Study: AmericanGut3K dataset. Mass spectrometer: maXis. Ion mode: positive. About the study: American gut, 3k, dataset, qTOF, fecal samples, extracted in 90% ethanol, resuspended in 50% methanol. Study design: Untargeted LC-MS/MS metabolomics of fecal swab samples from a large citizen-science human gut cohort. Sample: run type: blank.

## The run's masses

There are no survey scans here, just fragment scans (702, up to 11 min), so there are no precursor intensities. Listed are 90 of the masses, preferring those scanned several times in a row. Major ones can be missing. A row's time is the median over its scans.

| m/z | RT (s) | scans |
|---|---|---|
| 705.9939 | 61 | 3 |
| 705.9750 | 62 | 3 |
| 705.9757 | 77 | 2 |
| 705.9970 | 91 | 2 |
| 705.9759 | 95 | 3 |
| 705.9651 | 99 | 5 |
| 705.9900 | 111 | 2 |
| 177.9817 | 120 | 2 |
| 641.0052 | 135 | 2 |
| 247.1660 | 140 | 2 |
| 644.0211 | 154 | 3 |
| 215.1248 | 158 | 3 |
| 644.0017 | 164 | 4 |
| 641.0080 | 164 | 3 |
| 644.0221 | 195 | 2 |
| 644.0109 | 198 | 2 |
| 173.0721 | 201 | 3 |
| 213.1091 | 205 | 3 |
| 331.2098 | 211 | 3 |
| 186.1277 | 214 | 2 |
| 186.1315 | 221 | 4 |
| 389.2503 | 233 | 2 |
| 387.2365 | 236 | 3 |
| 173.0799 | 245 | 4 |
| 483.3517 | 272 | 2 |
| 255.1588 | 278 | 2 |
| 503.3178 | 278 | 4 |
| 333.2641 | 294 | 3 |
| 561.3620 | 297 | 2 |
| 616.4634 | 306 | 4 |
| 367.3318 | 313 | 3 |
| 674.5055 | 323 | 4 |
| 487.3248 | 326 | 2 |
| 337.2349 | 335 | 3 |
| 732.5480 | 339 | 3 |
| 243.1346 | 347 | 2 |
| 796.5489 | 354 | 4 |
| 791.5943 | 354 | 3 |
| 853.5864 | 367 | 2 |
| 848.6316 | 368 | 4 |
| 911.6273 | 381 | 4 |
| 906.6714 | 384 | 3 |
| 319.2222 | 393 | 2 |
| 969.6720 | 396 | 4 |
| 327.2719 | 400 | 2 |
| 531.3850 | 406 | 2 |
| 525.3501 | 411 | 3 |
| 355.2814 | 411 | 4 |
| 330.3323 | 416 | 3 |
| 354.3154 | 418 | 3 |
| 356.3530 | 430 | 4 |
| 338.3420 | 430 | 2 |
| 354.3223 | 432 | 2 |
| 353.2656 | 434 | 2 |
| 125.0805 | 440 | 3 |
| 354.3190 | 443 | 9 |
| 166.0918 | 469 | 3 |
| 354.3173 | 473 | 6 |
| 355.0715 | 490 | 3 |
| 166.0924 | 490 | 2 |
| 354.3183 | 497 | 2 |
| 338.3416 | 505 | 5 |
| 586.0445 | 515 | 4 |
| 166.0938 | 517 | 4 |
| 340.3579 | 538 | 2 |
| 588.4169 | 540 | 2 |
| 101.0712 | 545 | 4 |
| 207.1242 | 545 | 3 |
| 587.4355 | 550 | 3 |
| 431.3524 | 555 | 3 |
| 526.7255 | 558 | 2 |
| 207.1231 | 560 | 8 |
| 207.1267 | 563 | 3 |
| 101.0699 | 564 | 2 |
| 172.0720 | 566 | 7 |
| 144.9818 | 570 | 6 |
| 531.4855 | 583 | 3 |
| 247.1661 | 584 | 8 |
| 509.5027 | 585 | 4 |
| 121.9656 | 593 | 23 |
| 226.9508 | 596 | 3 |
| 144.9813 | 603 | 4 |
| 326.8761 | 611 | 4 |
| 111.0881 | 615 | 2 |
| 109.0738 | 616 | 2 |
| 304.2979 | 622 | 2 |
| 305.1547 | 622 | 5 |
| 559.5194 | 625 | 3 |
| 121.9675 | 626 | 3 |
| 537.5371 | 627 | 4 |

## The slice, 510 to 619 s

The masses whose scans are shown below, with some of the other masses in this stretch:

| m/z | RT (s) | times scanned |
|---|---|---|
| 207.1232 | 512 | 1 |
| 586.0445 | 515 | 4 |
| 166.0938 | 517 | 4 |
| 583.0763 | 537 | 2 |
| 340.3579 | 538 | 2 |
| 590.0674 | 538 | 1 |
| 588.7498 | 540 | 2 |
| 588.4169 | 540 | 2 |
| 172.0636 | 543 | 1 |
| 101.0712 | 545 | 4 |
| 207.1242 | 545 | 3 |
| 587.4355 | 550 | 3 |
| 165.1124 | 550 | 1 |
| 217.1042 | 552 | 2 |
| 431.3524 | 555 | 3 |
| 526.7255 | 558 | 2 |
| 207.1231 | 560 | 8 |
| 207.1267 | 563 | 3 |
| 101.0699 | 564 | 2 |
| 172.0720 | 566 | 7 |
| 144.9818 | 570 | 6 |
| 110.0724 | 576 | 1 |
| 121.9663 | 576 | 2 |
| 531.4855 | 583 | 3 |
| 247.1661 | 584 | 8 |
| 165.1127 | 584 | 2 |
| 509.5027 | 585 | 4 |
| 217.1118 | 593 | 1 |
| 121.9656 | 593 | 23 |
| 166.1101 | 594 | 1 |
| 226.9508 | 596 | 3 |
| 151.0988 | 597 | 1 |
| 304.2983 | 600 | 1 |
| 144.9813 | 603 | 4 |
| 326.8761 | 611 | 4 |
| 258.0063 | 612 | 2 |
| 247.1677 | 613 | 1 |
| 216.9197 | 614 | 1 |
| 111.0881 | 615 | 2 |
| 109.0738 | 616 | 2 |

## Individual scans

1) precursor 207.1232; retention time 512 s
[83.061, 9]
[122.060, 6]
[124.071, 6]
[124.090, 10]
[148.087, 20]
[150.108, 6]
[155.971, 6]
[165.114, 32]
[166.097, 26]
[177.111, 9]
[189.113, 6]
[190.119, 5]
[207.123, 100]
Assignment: Ion formula C10H15N4O+; adduct and structure open.
Peaks: 83.061 = C4H7N2+ (loss of C6H8N2O); 122.060 = C7H8NO+ (loss of C3H7N3); 148.087 = C8H10N3+ (loss of C2H5NO); 165.114 = C8H13N4+ (loss of C2H2O); 166.097 = C8H12N3O+ (loss of C2H3N); 189.113 = C10H13N4+ (loss of H2O); 207.123 = precursor

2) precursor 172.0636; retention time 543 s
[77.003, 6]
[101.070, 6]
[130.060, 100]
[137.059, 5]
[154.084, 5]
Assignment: Ion formula probably C7H11ClN3+. Some main peaks are unassigned, so the spectrum may be mixed.

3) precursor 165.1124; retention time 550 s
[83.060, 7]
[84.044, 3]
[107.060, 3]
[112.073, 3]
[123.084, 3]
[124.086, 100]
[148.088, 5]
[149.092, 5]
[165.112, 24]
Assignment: Ion formula C8H13N4+; adduct and structure open.
Peaks: 83.060 = C4H7N2+ (loss of C4H6N2); 124.086 = C6H10N3+ (loss of C2H3N); 165.112 = precursor

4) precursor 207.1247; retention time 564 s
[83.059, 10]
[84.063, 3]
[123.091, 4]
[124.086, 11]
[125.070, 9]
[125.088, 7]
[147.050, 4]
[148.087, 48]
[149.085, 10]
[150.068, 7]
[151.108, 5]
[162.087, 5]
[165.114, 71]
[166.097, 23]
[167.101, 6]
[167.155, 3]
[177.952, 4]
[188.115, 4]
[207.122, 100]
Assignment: Ion formula C10H15N4O+; adduct and structure open.
Peaks: 123.091 = C7H11N2+ (loss of C3H4N2O); 124.086 = C6H10N3+ (loss of C4H5NO); 125.070 = C6H9N2O+ (loss of C4H6N2); 148.087 = C8H10N3+ (loss of C2H5NO); 165.114 = C8H13N4+ (loss of C2H2O); 166.097 = C8H12N3O+ (loss of C2H3N); 207.122 = precursor

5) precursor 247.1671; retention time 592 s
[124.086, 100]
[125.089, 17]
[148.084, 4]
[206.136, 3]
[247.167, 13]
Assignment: Ion formula C12H19N6+; adduct and structure open. This scan alone may not settle the call.
Peaks: 124.086 = C6H10N3+ (loss of C6H9N3); 247.167 = precursor

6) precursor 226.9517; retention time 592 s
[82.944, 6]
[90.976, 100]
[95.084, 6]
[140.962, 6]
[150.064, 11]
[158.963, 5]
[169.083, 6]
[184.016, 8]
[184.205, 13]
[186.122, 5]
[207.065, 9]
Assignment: Likely salt cluster ion. This scan alone may not settle the call.

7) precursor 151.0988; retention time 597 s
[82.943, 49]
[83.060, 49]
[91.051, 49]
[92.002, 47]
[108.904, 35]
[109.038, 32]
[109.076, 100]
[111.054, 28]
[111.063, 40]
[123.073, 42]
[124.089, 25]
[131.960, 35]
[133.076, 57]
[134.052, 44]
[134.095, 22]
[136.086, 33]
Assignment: Small ions: 109.076 C6H9N2+, 83.060 C4H7N2+. No formula scored well. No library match.

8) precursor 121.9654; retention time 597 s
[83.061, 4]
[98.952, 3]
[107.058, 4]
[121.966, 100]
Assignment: Likely inorganic or metal-containing ion. This scan alone may not settle the call.

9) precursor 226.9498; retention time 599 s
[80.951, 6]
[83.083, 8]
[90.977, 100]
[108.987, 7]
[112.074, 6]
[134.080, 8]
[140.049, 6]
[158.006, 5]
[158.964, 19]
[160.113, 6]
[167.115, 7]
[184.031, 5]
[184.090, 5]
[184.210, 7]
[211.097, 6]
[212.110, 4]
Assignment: Likely salt cluster ion. This scan alone may not settle the call.

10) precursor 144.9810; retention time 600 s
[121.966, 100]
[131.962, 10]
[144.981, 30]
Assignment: Likely inorganic or metal-containing ion.

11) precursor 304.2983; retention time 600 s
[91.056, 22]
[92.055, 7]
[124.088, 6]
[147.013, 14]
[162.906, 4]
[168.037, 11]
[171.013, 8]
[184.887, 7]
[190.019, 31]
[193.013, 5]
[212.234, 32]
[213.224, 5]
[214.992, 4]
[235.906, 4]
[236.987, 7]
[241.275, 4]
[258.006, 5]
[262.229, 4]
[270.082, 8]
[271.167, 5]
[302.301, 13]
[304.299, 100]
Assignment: Ion formula probably C21H38N+.

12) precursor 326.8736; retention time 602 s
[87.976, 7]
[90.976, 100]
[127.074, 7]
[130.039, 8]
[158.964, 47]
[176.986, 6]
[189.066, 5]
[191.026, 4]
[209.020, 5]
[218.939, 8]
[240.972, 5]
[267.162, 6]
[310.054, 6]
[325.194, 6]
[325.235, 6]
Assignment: Likely inorganic or metal-containing ion. This scan alone may not settle the call.

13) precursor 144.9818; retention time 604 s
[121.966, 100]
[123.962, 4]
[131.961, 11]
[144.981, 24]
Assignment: Likely inorganic or metal-containing ion.

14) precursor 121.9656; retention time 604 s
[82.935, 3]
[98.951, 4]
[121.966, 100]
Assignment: Likely inorganic or metal-containing ion. This scan alone may not settle the call.

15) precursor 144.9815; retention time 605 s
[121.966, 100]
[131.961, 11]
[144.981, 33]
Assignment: Likely inorganic or metal-containing ion.

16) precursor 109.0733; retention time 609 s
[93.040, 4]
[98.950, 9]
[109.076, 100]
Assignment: Ion formula probably C6H9N2+.

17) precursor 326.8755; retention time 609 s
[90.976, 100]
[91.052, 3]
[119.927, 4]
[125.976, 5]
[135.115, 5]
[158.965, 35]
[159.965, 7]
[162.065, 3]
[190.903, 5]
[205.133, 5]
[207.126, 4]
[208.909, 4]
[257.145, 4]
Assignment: Likely salt cluster ion: C2H6O6Cl2Na4K+.

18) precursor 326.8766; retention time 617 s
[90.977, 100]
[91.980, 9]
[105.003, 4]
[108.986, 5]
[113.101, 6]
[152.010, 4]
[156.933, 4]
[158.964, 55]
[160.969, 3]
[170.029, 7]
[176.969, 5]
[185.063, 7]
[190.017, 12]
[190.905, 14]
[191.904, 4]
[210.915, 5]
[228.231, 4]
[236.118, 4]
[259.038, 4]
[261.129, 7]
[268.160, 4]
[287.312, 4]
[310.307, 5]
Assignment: Likely inorganic or metal-containing ion.

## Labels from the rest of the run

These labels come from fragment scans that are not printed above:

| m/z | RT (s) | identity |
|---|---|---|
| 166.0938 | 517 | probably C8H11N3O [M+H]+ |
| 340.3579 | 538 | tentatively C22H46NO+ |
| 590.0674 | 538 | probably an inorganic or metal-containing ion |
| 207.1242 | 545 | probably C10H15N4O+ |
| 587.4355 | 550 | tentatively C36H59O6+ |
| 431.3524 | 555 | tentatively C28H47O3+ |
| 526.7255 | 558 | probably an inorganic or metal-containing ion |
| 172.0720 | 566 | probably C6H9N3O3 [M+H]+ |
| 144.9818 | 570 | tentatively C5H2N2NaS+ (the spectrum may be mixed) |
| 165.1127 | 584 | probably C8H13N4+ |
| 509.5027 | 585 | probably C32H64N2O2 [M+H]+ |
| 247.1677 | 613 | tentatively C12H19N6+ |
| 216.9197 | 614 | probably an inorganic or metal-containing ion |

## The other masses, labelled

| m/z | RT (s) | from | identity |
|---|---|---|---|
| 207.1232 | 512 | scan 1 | C10H15N4O+ |
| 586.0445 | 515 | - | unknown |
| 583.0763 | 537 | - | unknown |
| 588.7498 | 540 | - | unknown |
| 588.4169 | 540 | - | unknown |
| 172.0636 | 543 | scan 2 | tentatively C7H11ClN3+ (the spectrum may be mixed) |
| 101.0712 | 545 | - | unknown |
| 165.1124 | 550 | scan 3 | C8H13N4+ |
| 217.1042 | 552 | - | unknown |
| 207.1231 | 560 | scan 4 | C10H15N4O+ |
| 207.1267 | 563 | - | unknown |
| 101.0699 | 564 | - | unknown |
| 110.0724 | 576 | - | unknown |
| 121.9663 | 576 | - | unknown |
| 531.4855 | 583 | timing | probably [M+Na]+ of the molecule that gives 509.5027 (C32H64N2O2) |
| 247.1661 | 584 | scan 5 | probably C12H19N6+ |
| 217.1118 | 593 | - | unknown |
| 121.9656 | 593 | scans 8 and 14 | probably an inorganic or metal-containing ion |
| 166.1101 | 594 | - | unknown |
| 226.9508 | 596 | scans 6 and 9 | probably a salt cluster ion |
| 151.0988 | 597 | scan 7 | unknown |
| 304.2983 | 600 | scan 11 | tentatively C21H38N+ |
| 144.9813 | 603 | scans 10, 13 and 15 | probably an inorganic or metal-containing ion |
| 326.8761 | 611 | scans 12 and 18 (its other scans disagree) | probably an inorganic or metal-containing ion |
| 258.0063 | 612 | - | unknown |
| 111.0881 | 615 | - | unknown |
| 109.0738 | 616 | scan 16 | tentatively C6H9N2+ |

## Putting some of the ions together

- At 585 s, 2 masses probably come from one molecule, C32H64N2O2: 509.5027 [M+H]+ and 531.4855 [M+Na]+.